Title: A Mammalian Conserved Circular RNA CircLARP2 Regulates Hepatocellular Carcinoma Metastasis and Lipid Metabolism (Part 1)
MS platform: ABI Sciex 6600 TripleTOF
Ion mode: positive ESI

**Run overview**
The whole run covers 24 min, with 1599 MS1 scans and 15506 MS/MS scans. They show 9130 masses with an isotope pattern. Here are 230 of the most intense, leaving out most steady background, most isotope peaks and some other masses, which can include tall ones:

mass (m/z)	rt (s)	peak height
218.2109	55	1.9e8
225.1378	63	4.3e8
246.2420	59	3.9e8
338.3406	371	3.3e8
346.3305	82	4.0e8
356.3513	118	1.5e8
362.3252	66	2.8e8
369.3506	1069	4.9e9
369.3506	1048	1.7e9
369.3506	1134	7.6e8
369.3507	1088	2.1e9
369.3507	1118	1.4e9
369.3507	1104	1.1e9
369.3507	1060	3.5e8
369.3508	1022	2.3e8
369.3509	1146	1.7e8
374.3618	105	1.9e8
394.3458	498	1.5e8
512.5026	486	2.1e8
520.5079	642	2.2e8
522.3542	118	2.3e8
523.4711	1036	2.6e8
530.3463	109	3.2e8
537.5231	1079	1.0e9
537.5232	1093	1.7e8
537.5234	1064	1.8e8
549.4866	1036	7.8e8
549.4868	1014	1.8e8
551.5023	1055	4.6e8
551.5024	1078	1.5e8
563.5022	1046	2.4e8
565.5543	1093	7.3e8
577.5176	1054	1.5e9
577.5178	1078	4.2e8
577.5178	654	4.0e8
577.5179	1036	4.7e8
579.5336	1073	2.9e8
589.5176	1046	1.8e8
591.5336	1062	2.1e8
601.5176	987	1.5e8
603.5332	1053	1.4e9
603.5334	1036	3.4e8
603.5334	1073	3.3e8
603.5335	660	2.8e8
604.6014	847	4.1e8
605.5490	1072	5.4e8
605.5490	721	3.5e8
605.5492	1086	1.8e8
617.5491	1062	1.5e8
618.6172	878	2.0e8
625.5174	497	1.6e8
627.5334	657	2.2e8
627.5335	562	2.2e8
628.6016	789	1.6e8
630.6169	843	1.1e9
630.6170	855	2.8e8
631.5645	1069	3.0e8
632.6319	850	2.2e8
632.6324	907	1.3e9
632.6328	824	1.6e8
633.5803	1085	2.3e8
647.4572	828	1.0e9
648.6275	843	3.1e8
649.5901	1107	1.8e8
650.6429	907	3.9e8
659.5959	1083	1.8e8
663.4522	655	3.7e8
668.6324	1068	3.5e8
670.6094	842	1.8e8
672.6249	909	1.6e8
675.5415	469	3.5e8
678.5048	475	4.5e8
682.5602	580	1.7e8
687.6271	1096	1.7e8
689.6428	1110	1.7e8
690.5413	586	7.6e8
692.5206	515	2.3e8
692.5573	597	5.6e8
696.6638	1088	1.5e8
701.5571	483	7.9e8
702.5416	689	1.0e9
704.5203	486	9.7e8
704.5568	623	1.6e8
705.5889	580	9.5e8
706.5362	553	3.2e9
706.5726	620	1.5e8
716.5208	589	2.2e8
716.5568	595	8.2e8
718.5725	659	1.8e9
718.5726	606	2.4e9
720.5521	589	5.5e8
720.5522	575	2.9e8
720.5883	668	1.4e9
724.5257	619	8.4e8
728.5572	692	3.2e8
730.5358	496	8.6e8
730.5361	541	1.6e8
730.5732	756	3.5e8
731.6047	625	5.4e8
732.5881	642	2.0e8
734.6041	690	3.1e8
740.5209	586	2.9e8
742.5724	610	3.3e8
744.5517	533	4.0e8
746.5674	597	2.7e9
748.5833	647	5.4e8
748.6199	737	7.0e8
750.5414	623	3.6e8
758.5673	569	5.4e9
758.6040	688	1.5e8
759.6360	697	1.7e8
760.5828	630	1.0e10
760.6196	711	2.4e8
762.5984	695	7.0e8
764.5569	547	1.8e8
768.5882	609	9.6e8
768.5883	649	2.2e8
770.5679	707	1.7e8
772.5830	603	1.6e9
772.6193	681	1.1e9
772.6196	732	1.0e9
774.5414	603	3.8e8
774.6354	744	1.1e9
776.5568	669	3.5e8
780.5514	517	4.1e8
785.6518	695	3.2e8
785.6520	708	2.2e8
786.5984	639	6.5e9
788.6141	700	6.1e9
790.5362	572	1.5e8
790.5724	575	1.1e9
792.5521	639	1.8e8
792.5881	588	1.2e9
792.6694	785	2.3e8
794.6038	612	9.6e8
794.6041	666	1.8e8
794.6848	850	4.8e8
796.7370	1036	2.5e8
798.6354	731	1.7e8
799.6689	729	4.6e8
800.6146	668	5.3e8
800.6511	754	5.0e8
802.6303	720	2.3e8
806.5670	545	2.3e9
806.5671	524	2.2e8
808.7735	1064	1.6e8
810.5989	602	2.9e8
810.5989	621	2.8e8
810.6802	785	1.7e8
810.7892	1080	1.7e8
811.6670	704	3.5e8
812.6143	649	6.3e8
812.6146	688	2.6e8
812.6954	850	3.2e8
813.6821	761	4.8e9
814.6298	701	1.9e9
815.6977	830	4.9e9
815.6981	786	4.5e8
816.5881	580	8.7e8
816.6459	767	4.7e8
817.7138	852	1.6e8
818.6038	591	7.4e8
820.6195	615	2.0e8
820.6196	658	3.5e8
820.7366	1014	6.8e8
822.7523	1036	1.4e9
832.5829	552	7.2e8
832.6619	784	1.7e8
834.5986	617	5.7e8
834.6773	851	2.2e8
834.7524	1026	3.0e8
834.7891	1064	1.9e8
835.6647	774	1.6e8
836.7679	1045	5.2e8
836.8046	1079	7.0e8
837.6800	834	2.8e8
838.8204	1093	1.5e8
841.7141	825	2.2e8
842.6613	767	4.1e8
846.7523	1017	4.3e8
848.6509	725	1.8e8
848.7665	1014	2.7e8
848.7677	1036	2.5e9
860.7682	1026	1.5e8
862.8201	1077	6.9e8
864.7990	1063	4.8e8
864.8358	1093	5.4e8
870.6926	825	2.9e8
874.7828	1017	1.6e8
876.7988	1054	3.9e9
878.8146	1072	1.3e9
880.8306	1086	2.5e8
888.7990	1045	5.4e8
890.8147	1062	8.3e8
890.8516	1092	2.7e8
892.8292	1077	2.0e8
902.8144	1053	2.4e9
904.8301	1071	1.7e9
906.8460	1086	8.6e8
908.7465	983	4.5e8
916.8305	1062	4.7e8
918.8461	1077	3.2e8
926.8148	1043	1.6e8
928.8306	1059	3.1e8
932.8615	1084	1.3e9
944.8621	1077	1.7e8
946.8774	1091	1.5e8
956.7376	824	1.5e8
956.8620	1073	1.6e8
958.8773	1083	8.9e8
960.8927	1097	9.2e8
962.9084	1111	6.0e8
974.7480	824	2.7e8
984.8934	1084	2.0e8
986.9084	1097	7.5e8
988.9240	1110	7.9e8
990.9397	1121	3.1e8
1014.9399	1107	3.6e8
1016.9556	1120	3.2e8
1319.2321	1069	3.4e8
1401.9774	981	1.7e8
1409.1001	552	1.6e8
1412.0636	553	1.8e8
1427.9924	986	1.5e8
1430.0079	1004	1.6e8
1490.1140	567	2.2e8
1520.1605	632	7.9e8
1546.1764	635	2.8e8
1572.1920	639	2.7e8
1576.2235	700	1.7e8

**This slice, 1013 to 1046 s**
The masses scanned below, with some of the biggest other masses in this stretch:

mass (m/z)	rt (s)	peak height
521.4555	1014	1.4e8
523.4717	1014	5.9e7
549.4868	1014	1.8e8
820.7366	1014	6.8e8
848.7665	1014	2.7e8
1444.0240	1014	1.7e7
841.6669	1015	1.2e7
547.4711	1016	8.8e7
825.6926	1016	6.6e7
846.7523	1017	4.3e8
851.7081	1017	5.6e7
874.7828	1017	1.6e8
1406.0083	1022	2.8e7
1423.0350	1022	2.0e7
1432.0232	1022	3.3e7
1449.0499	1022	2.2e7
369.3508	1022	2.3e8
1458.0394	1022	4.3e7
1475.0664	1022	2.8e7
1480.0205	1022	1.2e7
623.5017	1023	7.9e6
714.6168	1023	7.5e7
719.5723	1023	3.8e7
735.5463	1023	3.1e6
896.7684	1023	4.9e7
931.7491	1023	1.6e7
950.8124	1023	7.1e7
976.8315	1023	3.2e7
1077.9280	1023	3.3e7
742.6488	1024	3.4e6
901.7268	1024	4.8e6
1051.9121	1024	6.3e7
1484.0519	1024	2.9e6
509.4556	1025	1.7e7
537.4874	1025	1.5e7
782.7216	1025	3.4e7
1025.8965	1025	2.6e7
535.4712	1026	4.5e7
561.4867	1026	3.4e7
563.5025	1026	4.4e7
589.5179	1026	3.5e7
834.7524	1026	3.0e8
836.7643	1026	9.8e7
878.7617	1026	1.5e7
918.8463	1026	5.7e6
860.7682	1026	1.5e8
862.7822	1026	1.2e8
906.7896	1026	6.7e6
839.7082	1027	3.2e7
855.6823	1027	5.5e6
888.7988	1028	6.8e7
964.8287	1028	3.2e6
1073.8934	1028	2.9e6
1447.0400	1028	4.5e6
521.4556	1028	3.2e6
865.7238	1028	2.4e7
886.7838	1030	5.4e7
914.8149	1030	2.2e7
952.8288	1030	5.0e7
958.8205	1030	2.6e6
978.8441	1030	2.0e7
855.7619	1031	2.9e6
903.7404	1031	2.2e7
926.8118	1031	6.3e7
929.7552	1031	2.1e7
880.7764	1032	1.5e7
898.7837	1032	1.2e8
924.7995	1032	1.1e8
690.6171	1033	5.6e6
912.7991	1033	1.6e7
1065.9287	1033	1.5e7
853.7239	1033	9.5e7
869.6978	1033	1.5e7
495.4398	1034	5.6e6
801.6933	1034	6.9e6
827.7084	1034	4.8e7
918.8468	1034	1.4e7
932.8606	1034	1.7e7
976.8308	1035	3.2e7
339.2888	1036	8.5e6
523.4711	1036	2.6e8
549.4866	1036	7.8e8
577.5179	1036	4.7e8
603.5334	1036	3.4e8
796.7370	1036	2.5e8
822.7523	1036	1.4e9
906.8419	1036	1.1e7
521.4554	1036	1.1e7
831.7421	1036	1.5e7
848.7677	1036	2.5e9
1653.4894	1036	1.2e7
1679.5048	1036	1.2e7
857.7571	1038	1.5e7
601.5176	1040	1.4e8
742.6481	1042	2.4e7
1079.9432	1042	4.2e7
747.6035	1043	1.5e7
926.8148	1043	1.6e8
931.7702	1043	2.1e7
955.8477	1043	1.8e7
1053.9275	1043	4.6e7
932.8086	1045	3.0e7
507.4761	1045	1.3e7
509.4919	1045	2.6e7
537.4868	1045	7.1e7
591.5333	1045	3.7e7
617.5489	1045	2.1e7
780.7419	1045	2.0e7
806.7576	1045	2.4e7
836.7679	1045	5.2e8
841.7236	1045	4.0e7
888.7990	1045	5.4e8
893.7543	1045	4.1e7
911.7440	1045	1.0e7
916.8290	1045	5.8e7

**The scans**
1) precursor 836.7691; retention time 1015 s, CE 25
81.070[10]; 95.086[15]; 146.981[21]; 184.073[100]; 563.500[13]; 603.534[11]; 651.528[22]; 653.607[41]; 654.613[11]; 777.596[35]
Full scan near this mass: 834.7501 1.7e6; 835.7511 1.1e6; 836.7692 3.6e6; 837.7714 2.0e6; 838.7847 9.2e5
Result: Low-mass fragments fit 95.086 C7H11+, 81.070 C6H9+. No formula scored well. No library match.

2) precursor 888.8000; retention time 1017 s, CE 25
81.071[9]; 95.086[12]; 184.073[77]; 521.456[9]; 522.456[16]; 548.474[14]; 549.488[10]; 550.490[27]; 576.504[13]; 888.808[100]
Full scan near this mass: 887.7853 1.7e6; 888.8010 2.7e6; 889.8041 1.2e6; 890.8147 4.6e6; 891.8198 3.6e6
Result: Low-mass fragments fit 95.086 C7H11+. No formula scored well. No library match.

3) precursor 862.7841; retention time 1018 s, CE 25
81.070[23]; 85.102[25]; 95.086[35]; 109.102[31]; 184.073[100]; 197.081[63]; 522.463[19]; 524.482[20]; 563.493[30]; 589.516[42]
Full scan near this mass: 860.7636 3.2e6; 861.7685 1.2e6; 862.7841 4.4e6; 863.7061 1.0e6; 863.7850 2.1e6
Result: Low-mass fragments fit 109.102 C8H13+, 95.086 C7H11+, 85.102 C6H13+, 81.070 C6H9+. No formula scored well. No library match.

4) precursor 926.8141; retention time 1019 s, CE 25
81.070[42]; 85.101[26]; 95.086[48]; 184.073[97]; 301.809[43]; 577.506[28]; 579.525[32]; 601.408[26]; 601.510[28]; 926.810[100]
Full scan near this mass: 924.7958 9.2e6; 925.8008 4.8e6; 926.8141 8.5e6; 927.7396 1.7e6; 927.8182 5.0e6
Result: Low-mass fragments fit 95.086 C7H11+, 85.101 C6H13+, 81.070 C6H9+. No formula scored well. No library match.

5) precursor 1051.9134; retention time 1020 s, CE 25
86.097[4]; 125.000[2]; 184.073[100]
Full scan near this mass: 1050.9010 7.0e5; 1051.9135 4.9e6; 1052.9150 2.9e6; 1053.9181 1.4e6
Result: Ion C63H124N2O7P+, likely [M+NH4]+ of C63H120NO7P; structure open. (p = 0.72).
Possible structures for C63H123N2O7P [M+H]+ (probability): CCCCCCCCC=CCCCCCCCCCCCCCC(=O)OC(C=CCCCCCCCCCCCCC)C(COP(=O)([O-])OCC[N+](C)(C)C)NC(=O)CCCCCCCCCCCCCCC, p=0.06; CCCCCCCCC=CCCCCCCCCCCCC(=O)OC(C=CCCCCCCCCCCCCC)C(COP(=O)([O-])OCC[N+](C)(C)C)NC(=O)CCCCCCCCCCCCCCCCC, p=0.04; other, p=0.90
Assigned peaks: 184.073 = C5H15NO4P+

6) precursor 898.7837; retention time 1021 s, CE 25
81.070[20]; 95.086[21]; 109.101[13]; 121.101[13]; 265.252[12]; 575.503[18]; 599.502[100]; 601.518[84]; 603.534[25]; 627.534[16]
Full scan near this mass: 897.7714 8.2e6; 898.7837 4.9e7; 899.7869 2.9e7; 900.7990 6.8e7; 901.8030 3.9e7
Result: Level 3: TG 54:5 | C57H100O6 | [M+NH4]+. Sum composition; the individual chains are not resolved.
Assigned peaks: 81.070 = C6H9+; 95.086 = C7H11+; 109.101 = C8H13+; 121.101 = C9H13+; 265.252 = C18H33O+; 575.503 = C37H67O4+; 599.502 = C39H67O4+; 601.518 = C39H69O4+; 603.534 = C39H71O4+; 627.534 = C41H71O4+

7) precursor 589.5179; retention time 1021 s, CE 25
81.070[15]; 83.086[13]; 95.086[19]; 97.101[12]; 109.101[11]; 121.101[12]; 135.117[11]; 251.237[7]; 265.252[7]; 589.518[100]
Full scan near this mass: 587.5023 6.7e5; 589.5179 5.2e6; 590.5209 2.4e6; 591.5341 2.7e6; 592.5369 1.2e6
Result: Ion formula C38H69O4+; adduct and structure open. (p = 0.99). Likely class: Glycerolipids.
Assigned peaks: 81.070 = C6H9+; 83.086 = C6H11+; 95.086 = C7H11+; 97.101 = C7H13+; 109.101 = C8H13+; 121.101 = C9H13+; 135.117 = C10H15+; 251.237 = C17H31O+; 265.252 = C18H33O+; 589.518 = C38H69O4+ precursor

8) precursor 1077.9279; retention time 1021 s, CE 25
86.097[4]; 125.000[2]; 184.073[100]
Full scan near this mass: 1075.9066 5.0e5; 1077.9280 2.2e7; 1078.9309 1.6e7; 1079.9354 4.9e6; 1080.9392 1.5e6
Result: Tentative composition C65H126N2O7P+. (p = 0.64).
Assigned peaks: 86.097 = C5H12N+; 184.073 = C5H15NO4P+

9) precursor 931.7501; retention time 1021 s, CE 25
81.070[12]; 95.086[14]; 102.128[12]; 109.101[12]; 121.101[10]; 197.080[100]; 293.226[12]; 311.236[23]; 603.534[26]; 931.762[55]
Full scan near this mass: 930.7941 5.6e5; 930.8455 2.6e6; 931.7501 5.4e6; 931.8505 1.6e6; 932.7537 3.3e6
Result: Low-mass fragments fit 121.101 C9H13+, 109.101 C8H13+, 102.128 C6H16N+, 95.086 C7H11+, 81.070 C6H9+. No formula scored well. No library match.

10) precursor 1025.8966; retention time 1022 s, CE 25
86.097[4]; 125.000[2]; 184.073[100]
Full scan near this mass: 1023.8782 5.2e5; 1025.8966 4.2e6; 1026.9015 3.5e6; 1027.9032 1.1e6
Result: [M+H]+ of C61H121N2O7P; a weak lead is CCCCCCCCCCCCC=CC(OC(=O)CCCCCCCCCCCCCCCCCCCCC)C(COP(=O)(O)OCC[N+](C)(C)C)NC(=O)CCCCCCCCCCCCCCCC or something close to it. (p = 0.51). Likely class: Organonitrogen compounds.
Assigned peaks: 86.097 = C5H12N+; 184.073 = C5H15NO4P+

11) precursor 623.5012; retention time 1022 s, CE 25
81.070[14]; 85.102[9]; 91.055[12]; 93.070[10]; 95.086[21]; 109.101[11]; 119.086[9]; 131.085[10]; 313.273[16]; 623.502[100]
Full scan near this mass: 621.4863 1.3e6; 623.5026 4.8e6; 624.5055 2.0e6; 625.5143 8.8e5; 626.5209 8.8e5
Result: Ion C41H67O4+, likely [M+H-H2O]+ of C41H68O5; structure open. (p = 0.94). Likely class: Glycerolipids.
Assigned peaks: 81.070 = C6H9+; 85.102 = C6H13+; 91.055 = C7H7+; 93.070 = C7H9+; 95.086 = C7H11+; 109.101 = C8H13+; 119.086 = C9H11+; 131.085 = C10H11+; 313.273 = C19H37O3+; 623.502 = C41H67O4+ precursor

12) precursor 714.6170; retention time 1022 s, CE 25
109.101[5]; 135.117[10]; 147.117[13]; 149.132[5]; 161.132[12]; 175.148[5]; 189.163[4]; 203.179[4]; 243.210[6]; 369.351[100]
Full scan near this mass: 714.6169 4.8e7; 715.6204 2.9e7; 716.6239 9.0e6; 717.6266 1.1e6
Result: Level 3: CE 22:6 | C49H76O2 | [M+NH4]+.
Assigned peaks: 109.101 = C8H13+; 135.117 = C10H15+; 147.117 = C11H15+; 149.132 = C11H17+; 161.132 = C12H17+; 175.148 = C13H19+; 243.210 = C18H27+; 369.351 = C27H45+

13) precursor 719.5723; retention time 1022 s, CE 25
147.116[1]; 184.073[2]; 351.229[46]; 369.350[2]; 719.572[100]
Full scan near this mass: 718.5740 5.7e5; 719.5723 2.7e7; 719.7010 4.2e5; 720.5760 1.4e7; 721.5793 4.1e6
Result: Appears at about the same time as scan 12, and together they fit one molecule, C49H76O2, as [M+NH4]+ there and [M+Na]+ here. Likely the lipid CE 22:6 (C49H76O2, [M+Na]+). (p = 0.79).
Assigned peaks: 351.229 = C22H32NaO2+; 719.572 = C49H76NaO2+ precursor

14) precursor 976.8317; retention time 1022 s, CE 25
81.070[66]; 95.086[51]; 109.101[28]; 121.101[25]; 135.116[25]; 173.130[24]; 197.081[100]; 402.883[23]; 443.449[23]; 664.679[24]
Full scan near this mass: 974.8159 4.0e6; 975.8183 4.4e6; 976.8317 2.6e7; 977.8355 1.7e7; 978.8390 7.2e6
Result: Tentative composition C63H110NO6+. (p = 0.70).
Assigned peaks: 81.070 = C6H9+; 95.086 = C7H11+; 109.101 = C8H13+; 121.101 = C9H13+; 135.116 = C10H15+; 197.081 = C10H13O4+; 443.449 = C31H57N+•

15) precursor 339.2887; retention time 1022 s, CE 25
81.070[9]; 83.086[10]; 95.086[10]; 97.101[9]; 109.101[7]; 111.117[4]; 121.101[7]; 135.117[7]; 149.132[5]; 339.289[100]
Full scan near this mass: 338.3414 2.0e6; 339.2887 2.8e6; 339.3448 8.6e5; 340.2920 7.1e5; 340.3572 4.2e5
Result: Ion formula C21H39O3+; adduct and structure open. (p = 1.00). Likely class: Glycerolipids. Possibly formed in the source.
Assigned peaks: 81.070 = C6H9+; 83.086 = C6H11+; 95.086 = C7H11+; 97.101 = C7H13+; 109.101 = C8H13+; 111.117 = C8H15+; 121.101 = C9H13+; 135.117 = C10H15+; 149.132 = C11H17+; 339.289 = C21H39O3+ precursor

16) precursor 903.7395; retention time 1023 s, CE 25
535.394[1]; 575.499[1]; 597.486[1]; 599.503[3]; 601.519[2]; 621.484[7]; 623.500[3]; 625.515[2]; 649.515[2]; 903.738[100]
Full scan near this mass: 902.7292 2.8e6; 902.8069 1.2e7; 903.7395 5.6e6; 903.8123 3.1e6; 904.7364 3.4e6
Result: Comes out with scan 6, and the two masses fit one molecule, C57H100O6, as [M+NH4]+ there and [M+Na]+ here. That would make the ion C57H100NaO6+.
Assigned peaks: 621.484 = C39H66NaO4+; 623.500 = C39H68NaO4+; 649.515 = C41H70NaO4+; 903.738 = C57H100NaO6+ precursor

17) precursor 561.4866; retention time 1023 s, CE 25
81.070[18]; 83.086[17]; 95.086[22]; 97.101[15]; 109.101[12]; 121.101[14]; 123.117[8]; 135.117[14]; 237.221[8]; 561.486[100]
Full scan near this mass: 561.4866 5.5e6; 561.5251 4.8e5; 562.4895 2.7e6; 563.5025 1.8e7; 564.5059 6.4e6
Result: Ion formula C36H65O4+; adduct and structure open. (p = 1.00). Likely class: Glycerolipids.
Assigned peaks: 81.070 = C6H9+; 83.086 = C6H11+; 95.086 = C7H11+; 97.101 = C7H13+; 109.101 = C8H13+; 121.101 = C9H13+; 123.117 = C9H15+; 135.117 = C10H15+; 237.221 = C16H29O+; 561.486 = C36H65O4+ precursor

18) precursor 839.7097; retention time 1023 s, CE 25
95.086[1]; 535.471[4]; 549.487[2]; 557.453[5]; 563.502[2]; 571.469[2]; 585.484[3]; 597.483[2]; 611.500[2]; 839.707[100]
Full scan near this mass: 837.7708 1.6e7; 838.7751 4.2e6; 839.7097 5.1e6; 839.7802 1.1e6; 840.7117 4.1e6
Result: Ion C52H96NaO6+, likely [M+Na]+ of C52H96O6; structure open. (p = 0.93). Likely class: Glycerolipids.
Assigned peaks: 95.086 = C7H11+; 557.453 = C34H62NaO4+; 571.469 = C35H64NaO4+; 611.500 = C38H68NaO4+; 839.707 = C52H96NaO6+ precursor

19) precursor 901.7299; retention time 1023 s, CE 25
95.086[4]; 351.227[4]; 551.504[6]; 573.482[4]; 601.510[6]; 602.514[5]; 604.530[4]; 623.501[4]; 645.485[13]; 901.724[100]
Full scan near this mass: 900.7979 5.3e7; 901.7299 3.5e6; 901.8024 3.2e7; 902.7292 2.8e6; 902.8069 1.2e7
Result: Low-mass fragments fit 95.086 C7H11+. No formula scored well. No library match. The spectrum may be mixed.

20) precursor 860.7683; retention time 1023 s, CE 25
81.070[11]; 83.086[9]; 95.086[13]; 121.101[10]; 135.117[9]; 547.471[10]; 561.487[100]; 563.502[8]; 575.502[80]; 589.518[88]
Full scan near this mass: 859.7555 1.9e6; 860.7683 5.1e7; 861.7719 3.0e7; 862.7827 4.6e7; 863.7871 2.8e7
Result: Lipid: TG 51:3 (C54H98O6, [M+NH4]+).
Assigned peaks: 81.070 = C6H9+; 83.086 = C6H11+; 95.086 = C7H11+; 121.101 = C9H13+; 135.117 = C10H15+; 547.471 = C35H63O4+; 561.487 = C36H65O4+; 563.502 = C36H67O4+; 575.502 = C37H67O4+; 589.518 = C38H69O4+

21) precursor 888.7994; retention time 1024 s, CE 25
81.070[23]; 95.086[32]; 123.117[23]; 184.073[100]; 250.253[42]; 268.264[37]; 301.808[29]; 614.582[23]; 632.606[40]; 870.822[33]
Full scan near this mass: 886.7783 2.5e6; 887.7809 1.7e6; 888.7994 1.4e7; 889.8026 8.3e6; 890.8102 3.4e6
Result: Low-mass fragments fit 123.117 C9H15+, 95.086 C7H11+, 81.070 C6H9+. No formula scored well. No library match.

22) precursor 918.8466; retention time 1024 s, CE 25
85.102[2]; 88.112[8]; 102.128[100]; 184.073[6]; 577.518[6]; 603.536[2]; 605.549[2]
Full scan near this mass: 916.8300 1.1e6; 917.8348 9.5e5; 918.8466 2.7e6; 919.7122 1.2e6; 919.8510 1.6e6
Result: Tentative composition C58H112NO6+. (p = 0.88). Likely class: Glycerolipids.
Assigned peaks: 577.518 = C37H69O4+

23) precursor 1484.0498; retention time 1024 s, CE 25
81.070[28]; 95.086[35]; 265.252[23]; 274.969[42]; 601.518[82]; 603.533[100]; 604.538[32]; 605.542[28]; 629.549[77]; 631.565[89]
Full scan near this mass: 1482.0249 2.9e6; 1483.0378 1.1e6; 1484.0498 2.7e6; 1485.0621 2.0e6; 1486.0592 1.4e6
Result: Low-mass fragments fit 95.086 C7H11+, 81.070 C6H9+. No formula scored well. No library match.

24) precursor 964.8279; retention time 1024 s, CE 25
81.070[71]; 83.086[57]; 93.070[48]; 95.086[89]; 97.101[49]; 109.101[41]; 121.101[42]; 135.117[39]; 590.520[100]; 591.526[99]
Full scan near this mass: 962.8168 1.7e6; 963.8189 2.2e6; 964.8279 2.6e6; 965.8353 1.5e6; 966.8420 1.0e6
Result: Ion formula C62H110NO6+; adduct and structure open. A better scan would help confirm this. (p = 0.96).
Assigned peaks: 81.070 = C6H9+; 83.086 = C6H11+; 93.070 = C7H9+; 95.086 = C7H11+; 97.101 = C7H13+; 109.101 = C8H13+; 121.101 = C9H13+; 135.117 = C10H15+

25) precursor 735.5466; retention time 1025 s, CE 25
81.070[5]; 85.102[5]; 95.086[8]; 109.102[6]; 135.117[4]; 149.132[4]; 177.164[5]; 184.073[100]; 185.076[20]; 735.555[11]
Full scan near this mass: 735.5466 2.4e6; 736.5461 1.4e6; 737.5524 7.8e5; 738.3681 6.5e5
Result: Comes out with scan 12, and together they fit one molecule, C49H76O2, as [M+NH4]+ there and [M+K]+ here. Going by this scan only: Low-mass fragments fit 109.102 C8H13+, 95.086 C7H11+, 81.070 C6H9+. No formula scored well. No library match.

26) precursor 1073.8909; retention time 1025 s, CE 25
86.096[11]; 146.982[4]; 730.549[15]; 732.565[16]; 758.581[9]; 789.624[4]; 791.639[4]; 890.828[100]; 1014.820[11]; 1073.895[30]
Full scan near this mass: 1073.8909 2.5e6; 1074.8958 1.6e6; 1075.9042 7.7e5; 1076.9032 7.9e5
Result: Tentative composition C63H123N2NaO7P+. This ion alone may not settle the call.

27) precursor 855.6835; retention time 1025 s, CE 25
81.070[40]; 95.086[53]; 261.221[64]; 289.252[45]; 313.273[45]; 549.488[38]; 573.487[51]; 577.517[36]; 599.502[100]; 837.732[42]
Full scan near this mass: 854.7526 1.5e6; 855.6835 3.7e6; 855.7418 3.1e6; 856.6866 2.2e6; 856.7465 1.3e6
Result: Appears at about the same time as scan 18, and the two masses fit one molecule, C52H96O6, as [M+Na]+ there and [M+K]+ here. The ion is then C52H96KO6+.
Assigned peaks: 81.070 = C6H9+; 95.086 = C7H11+; 261.221 = C18H29O+; 289.252 = C20H33O+; 313.273 = C19H37O3+; 549.488 = C35H65O4+; 573.487 = C37H65O4+; 599.502 = C39H67O4+

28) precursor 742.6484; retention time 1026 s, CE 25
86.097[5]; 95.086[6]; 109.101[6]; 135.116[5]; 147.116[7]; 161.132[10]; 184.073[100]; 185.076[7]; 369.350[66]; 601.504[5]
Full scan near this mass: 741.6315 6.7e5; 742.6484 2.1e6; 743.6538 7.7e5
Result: [M+NH4]+ of CE 24:6, C51H80O2 (rule-based lipid annotation). Double-bond position and branching are not determined.
Assigned peaks: 95.086 = C7H11+; 109.101 = C8H13+; 135.116 = C10H15+; 147.116 = C11H15+; 161.132 = C12H17+

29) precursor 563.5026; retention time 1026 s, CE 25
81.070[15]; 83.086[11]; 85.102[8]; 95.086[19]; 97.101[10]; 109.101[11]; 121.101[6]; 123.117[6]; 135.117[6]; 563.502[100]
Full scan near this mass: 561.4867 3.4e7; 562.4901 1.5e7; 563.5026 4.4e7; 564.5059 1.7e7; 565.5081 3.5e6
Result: Appears at about the same time as scan 18, which has this ion among its fragments, so it may be a piece broken off in the ion source. Without that clue: Ion formula C36H67O4+; adduct and structure open. (p = 0.99). Likely class: Glycerolipids.
Assigned peaks: 81.070 = C6H9+; 83.086 = C6H11+; 85.102 = C6H13+; 95.086 = C7H11+; 97.101 = C7H13+; 109.101 = C8H13+; 121.101 = C9H13+; 123.117 = C9H15+; 135.117 = C10H15+; 563.502 = C36H67O4+ precursor

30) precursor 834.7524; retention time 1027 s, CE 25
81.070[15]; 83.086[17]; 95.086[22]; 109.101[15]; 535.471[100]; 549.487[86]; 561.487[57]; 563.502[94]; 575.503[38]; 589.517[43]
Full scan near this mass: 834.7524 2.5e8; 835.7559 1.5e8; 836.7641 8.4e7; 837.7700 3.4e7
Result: Comes out with scan 18, and together they fit one molecule, C52H96O6, as [M+Na]+ there and [M+NH4]+ here. [M+NH4]+ of TG 49:2, C52H96O6 (rule-based lipid annotation). Sum composition; the individual chains are not resolved.
Assigned peaks: 81.070 = C6H9+; 83.086 = C6H11+; 95.086 = C7H11+; 109.101 = C8H13+; 535.471 = C34H63O4+; 549.487 = C35H65O4+; 561.487 = C36H65O4+; 563.502 = C36H67O4+; 575.503 = C37H67O4+

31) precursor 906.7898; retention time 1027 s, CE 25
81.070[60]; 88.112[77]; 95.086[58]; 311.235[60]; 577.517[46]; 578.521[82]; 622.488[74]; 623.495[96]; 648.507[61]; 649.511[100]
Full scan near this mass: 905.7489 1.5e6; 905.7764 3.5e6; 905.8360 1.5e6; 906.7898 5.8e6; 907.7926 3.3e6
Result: Tentative composition C59H104NO5+. This ion alone may not settle the call. (p = 0.89).
Assigned peaks: 81.070 = C6H9+; 88.112 = C5H14N+; 95.086 = C7H11+

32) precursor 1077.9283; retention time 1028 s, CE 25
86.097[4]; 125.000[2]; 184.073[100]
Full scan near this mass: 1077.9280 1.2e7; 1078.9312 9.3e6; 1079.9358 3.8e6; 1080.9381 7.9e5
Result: Tentative composition C65H126N2O7P+. (p = 0.64).
Assigned peaks: 86.097 = C5H12N+; 184.073 = C5H15NO4P+

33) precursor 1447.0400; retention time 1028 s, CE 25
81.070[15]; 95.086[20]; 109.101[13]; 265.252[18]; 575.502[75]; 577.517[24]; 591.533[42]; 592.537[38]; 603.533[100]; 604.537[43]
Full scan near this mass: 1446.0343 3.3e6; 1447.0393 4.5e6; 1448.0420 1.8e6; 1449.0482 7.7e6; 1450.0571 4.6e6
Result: Tentative composition C79H150NO17P2+. This ion alone may not settle the call. Much of the strong signal is not assigned to this ion.

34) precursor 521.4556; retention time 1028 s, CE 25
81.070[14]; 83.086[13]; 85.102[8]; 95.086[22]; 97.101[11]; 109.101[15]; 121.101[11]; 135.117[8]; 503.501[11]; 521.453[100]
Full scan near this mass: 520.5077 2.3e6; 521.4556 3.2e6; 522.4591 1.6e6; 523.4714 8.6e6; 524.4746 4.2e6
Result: Tentative formulas, best first: C33H61O4+, score 0.88. Under C33H61O4+: assigned product ions: 135.117 C10H15+, 121.101 C9H13+, 109.101 C8H13+, 97.101 C7H13+, 95.086 C7H11+, 85.102 C6H13+, 83.086 C6H11+, 81.070 C6H9+. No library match. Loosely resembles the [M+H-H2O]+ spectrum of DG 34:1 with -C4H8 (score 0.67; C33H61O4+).

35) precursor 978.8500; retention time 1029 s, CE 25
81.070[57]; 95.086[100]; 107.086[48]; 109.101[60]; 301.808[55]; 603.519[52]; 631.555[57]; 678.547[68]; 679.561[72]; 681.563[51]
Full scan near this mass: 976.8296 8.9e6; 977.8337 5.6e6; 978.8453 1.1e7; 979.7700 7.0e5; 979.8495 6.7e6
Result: Tentative composition C63H112NO6+. A better scan would help confirm this.

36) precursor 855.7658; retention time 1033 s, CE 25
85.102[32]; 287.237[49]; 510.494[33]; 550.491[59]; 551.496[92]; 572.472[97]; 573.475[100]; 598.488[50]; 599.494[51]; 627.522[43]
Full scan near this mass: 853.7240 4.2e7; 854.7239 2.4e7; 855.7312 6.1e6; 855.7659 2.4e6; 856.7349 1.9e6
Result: Low-mass fragments fit 85.102 C6H13+. No formula scored well. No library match. The spectrum may be mixed.

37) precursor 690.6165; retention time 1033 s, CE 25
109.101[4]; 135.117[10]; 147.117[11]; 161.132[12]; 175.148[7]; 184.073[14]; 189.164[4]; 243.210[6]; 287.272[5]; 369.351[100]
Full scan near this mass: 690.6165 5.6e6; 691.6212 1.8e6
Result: [M+NH4]+ of CE 20:4, C47H76O2 (rule-based lipid annotation). Double-bond position and branching are not determined.
Assigned peaks: 109.101 = C8H13+; 135.117 = C10H15+; 147.117 = C11H15+; 161.132 = C12H17+; 175.148 = C13H19+; 189.164 = C14H21+; 243.210 = C18H27+; 369.351 = C27H45+

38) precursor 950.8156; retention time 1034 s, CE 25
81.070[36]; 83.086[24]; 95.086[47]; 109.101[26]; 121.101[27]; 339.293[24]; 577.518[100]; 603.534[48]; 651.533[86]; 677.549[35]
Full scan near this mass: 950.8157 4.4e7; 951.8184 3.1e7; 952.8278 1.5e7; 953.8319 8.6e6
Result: Ion formula C61H108NO6+; adduct and structure open. (p = 1.00). Likely class: Glycerolipids.
Assigned peaks: 81.070 = C6H9+; 83.086 = C6H11+; 95.086 = C7H11+; 109.101 = C8H13+; 121.101 = C9H13+; 339.293 = C24H37N+•; 577.518 = C37H69O4+; 603.534 = C39H71O4+; 651.533 = C43H71O4+; 677.549 = C45H73O4+

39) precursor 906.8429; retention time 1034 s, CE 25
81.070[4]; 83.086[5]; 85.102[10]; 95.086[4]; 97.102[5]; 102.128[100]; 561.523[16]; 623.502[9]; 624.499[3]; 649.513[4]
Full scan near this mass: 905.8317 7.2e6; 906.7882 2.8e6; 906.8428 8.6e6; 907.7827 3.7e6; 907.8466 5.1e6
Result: Tentative composition C57H112NO6+. (p = 0.59).
Assigned peaks: 83.086 = C6H11+; 85.102 = C6H13+; 97.102 = C7H13+; 561.523 = C37H69O3+

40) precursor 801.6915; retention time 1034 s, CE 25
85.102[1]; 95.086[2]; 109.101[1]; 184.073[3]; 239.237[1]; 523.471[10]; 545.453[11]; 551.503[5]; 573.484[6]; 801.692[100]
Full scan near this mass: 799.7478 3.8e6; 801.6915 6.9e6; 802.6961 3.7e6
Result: Ion C49H94NaO6+, likely [M+Na]+ of C49H94O6; structure open. (p = 0.96). Likely class: Glycerolipids.
Assigned peaks: 85.102 = C6H13+; 95.086 = C7H11+; 109.101 = C8H13+; 239.237 = C16H31O+; 545.453 = C33H62NaO4+; 573.484 = C35H66NaO4+; 801.692 = C49H94NaO6+ precursor

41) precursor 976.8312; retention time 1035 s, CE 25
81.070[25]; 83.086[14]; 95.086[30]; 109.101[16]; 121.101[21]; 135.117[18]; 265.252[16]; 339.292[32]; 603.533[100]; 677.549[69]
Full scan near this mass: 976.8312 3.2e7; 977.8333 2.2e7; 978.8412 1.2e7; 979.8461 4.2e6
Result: Ion formula C63H110NO6+; adduct and structure open. (p = 0.99). Likely class: Glycerolipids.
Assigned peaks: 81.070 = C6H9+; 83.086 = C6H11+; 95.086 = C7H11+; 109.101 = C8H13+; 121.101 = C9H13+; 135.117 = C10H15+; 265.252 = C18H33O+; 339.292 = C24H37N+•; 603.533 = C39H71O4+; 677.549 = C45H73O4+

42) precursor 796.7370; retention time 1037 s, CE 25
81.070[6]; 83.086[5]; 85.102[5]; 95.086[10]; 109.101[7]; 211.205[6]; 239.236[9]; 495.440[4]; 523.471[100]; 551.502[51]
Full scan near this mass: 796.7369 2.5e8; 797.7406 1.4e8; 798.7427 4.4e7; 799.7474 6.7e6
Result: Appears at about the same time as scan 40, and the two masses fit one molecule, C49H94O6, as [M+Na]+ there and [M+NH4]+ here. Lipid: TG 46:0 (C49H94O6, [M+NH4]+).
Assigned peaks: 81.070 = C6H9+; 83.086 = C6H11+; 85.102 = C6H13+; 95.086 = C7H11+; 109.101 = C8H13+; 211.205 = C14H27O+; 239.236 = C16H31O+; 495.440 = C31H59O4+; 523.471 = C33H63O4+; 551.502 = C35H67O4+

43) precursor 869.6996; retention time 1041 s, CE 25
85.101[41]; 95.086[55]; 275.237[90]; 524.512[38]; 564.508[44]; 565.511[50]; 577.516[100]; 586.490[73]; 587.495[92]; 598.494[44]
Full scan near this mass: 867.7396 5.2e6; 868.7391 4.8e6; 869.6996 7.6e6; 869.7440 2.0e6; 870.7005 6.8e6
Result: Tentative composition C53H98KO6+. This ion alone may not settle the call. (p = 0.50).
Assigned peaks: 85.101 = C6H13+; 95.086 = C7H11+; 275.237 = C19H31O+; 565.511 = C38H70K+

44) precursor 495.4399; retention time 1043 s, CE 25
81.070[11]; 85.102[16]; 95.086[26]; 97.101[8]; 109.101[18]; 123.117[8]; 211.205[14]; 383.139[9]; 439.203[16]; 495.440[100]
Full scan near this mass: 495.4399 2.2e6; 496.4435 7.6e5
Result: Tentative composition C31H59O4+.
Assigned peaks: 81.070 = C6H9+; 85.102 = C6H13+; 95.086 = C7H11+; 97.101 = C7H13+; 109.101 = C8H13+; 123.117 = C9H15+; 211.205 = C14H27O+; 495.440 = C31H59O4+ precursor

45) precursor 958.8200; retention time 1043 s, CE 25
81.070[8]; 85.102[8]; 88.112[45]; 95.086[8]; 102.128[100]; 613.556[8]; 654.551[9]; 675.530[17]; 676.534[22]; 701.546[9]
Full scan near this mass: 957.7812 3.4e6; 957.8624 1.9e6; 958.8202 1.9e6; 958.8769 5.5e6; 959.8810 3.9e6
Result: Ion formula C63H108NO5+; adduct and structure open. This ion alone may not settle the call. (p = 0.92).
Assigned peaks: 81.070 = C6H9+; 85.102 = C6H13+; 88.112 = C5H14N+; 95.086 = C7H11+; 102.128 = C6H16N+; 613.556 = C41H73O3+

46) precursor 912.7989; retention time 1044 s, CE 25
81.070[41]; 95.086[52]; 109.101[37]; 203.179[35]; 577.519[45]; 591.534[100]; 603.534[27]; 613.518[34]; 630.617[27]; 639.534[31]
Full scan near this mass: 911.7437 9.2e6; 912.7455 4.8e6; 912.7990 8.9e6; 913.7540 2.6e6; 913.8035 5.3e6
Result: Ion formula C58H106NO6+; adduct and structure open. (p = 0.99). Likely class: Glycerolipids.
Assigned peaks: 81.070 = C6H9+; 95.086 = C7H11+; 109.101 = C8H13+; 203.179 = C15H23+; 577.519 = C37H69O4+; 591.534 = C38H71O4+; 603.534 = C39H71O4+; 613.518 = C40H69O4+; 630.617 = C42H80NO2+; 639.534 = C42H71O4+

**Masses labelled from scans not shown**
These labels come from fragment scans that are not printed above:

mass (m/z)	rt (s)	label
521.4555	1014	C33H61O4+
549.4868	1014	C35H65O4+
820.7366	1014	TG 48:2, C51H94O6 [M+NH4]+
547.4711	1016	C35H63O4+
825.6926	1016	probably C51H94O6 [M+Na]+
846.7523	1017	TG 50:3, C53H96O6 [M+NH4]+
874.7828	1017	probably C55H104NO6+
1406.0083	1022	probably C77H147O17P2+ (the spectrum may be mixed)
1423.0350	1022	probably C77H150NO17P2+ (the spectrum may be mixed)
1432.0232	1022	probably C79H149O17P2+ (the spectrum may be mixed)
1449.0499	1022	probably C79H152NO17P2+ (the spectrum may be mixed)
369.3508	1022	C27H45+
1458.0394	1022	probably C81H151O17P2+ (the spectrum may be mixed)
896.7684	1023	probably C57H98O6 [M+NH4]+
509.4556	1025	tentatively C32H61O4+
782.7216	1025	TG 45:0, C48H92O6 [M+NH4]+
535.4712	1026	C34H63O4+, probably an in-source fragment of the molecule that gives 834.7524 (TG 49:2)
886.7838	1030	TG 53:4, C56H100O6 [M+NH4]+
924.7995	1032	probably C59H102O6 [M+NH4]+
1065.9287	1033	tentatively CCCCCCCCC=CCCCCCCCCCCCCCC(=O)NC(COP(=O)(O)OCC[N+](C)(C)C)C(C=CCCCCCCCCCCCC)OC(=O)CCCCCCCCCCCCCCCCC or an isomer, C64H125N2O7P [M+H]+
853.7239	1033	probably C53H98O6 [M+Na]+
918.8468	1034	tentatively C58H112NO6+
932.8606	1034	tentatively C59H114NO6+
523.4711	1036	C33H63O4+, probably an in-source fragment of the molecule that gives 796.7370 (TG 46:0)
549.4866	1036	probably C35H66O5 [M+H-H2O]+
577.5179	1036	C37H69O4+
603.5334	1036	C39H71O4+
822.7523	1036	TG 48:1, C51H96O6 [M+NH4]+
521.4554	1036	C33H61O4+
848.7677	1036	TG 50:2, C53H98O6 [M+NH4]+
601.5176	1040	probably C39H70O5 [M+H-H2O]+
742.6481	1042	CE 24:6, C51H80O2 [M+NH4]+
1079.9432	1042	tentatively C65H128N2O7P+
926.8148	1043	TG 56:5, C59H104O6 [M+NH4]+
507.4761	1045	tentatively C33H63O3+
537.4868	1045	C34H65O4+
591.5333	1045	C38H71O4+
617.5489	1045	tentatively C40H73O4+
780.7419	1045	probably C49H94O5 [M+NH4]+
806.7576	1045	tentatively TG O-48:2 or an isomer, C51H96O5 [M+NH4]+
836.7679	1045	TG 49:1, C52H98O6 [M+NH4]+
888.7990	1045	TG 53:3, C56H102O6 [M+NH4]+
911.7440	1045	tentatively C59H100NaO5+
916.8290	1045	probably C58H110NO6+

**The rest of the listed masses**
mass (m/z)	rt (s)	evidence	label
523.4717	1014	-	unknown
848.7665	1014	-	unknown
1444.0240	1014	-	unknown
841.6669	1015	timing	probably [M+K]+ of the molecule that gives 820.7366 (TG 48:2)
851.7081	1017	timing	probably [M+Na]+ of the molecule that gives 846.7523 (TG 50:3)
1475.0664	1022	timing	probably [M+NH4]+ of the molecule that gives 1458.0394 (C81H150O17P2)
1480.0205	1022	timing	probably [M+Na]+ of the molecule that gives 1458.0394 (C81H150O17P2)
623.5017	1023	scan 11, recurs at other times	probably C41H68O5 [M+H-H2O]+ (perhaps background, or a peak's tail)
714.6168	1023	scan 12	CE 22:6, C49H76O2 [M+NH4]+
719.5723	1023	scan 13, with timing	probably [M+Na]+ of the molecule that gives 714.6168 (CE 22:6)
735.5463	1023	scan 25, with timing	probably [M+K]+ of the molecule that gives 714.6168 (CE 22:6)
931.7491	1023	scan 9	unknown
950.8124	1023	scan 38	C61H108NO6+
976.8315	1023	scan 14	tentatively C63H110NO6+
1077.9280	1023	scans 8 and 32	tentatively C65H126N2O7P+
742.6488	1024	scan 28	CE 24:6, C51H80O2 [M+NH4]+
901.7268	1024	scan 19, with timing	probably [M+Na]+ of the molecule that gives 896.7684 (C57H98O6)
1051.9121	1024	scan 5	probably C63H120NO7P [M+NH4]+
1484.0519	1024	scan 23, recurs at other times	unknown (perhaps background, or a peak's tail)
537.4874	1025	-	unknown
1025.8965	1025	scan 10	tentatively CCCCCCCCCCCCC=CC(OC(=O)CCCCCCCCCCCCCCCCCCCCC)C(COP(=O)(O)OCC[N+](C)(C)C)NC(=O)CCCCCCCCCCCCCCCC or an isomer, C61H121N2O7P [M+H]+
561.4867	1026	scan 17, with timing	C36H65O4+, probably an in-source fragment of the molecule that gives 834.7524 (TG 49:2)
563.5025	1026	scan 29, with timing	C36H67O4+, probably an in-source fragment of the molecule that gives 834.7524 (TG 49:2)
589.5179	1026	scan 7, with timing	C38H69O4+, probably an in-source fragment of the molecule that gives 860.7682 (TG 51:3)
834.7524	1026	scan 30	TG 49:2, C52H96O6 [M+NH4]+
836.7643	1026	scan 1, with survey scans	probably an isotope peak of 834.7524
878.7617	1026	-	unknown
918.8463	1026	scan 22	tentatively C58H112NO6+
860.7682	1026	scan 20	TG 51:3, C54H98O6 [M+NH4]+
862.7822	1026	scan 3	unknown
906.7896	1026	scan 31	tentatively C59H104NO5+
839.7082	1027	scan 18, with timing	probably [M+Na]+ of the molecule that gives 834.7524 (TG 49:2)
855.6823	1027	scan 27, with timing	probably [M+K]+ of the molecule that gives 834.7524 (TG 49:2)
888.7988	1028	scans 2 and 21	unknown
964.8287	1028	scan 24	probably C62H110NO6+
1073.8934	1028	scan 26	tentatively C63H123N2NaO7P+
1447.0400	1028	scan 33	tentatively C79H150NO17P2+ (the spectrum may be mixed)
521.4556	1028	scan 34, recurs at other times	unknown (perhaps background, or a peak's tail)
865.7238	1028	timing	probably [M+Na]+ of the molecule that gives 860.7682 (TG 51:3)
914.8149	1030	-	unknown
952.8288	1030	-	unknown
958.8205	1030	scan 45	probably C63H108NO5+
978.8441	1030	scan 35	tentatively C63H112NO6+
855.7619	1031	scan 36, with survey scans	probably an isotope peak of 854.7610
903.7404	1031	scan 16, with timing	probably [M+Na]+ of the molecule that gives 898.7837 (TG 54:5)
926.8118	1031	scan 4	unknown
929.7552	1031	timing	probably [M+Na]+ of the molecule that gives 924.7995 (C59H102O6)
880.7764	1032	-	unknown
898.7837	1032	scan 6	TG 54:5, C57H100O6 [M+NH4]+
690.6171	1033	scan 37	CE 20:4, C47H76O2 [M+NH4]+
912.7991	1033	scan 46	C58H106NO6+
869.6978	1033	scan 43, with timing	probably [M+K]+ of the molecule that gives 853.7239 (C53H98O6)
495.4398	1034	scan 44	tentatively C31H59O4+
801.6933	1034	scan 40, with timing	probably [M+Na]+ of the molecule that gives 796.7370 (TG 46:0)
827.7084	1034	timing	probably [M+Na]+ of the molecule that gives 822.7523 (TG 48:1)
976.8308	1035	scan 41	C63H110NO6+
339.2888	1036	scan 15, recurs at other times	C21H39O3+ (perhaps background, or a peak's tail)
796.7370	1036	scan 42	TG 46:0, C49H94O6 [M+NH4]+
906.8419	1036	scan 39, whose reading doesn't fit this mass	unknown
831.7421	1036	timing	probably [M+H]+ of the molecule that gives 848.7677 (TG 50:2)
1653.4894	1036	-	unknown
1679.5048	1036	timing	probably [2M+NH4]+ of the molecule that gives 848.7677 (TG 50:2)
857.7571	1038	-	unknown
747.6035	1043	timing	probably [M+Na]+ of the molecule that gives 742.6481 (CE 24:6)
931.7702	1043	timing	probably [M+Na]+ of the molecule that gives 926.8148 (TG 56:5)
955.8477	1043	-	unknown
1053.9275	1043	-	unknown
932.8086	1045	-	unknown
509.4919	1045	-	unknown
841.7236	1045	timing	probably [M+Na]+ of the molecule that gives 836.7679 (TG 49:1)
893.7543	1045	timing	probably [M+Na]+ of the molecule that gives 888.7990 (TG 53:3)

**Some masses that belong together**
- At 1014 s, 2 masses probably come from one molecule, TG 48:2 (C51H94O6): 820.7366 [M+NH4]+ and 841.6669 [M+K]+.
- At 1017 s, 2 masses probably come from one molecule, TG 50:3 (C53H96O6): 846.7523 [M+NH4]+ and 851.7081 [M+Na]+.
- At 1022 s, 3 masses probably come from one molecule, C81H150O17P2: 1458.0394 [M+H]+, 1480.0205 [M+Na]+ and 1475.0664 [M+NH4]+.
- At 1023 s, 3 masses probably come from one molecule, CE 22:6 (C49H76O2): 714.6168 [M+NH4]+, 719.5723 [M+Na]+ and 735.5463 [M+K]+.
- At 1023 s, 2 masses probably come from one molecule, C57H98O6: 896.7684 [M+NH4]+ and 901.7268 [M+Na]+.
- At 1026 s, 6 masses probably come from one molecule, TG 49:2 (C52H96O6): 834.7524 [M+NH4]+, 839.7082 [M+Na]+, 855.6823 [M+K]+, 535.4712 fragment, 561.4867 fragment and 563.5025 fragment.
- At 1026 s, 3 masses probably come from one molecule, TG 51:3 (C54H98O6): 860.7682 [M+NH4]+, 865.7238 [M+Na]+ and 589.5179 fragment.
- At 1032 s, 2 masses probably come from one molecule, TG 54:5 (C57H100O6): 898.7837 [M+NH4]+ and 903.7404 [M+Na]+.
- At 1032 s, 2 masses probably come from one molecule, C59H102O6: 924.7995 [M+NH4]+ and 929.7552 [M+Na]+.
- At 1033 s, 2 masses probably come from one molecule, C53H98O6: 853.7239 [M+Na]+ and 869.6978 [M+K]+.
- At 1036 s, 3 masses probably come from one molecule, TG 46:0 (C49H94O6): 796.7370 [M+NH4]+, 801.6933 [M+Na]+ and 523.4711 fragment.
- At 1036 s, 2 masses probably come from one molecule, TG 48:1 (C51H96O6): 822.7523 [M+NH4]+ and 827.7084 [M+Na]+.
- At 1036 s, 3 masses probably come from one molecule, TG 50:2 (C53H98O6): 848.7677 [M+NH4]+, 831.7421 [M+H]+ and 1679.5048 [2M+NH4]+.
- At 1042 s, 2 masses probably come from one molecule, CE 24:6 (C51H80O2): 742.6481 [M+NH4]+ and 747.6035 [M+Na]+.
- At 1043 s, 2 masses probably come from one molecule, TG 56:5 (C59H104O6): 926.8148 [M+NH4]+ and 931.7702 [M+Na]+.
- At 1045 s, 2 masses probably come from one molecule, TG 53:3 (C56H102O6): 888.7990 [M+NH4]+ and 893.7543 [M+Na]+.
- At 1045 s, 2 masses probably come from one molecule, TG 49:1 (C52H98O6): 836.7679 [M+NH4]+ and 841.7236 [M+Na]+.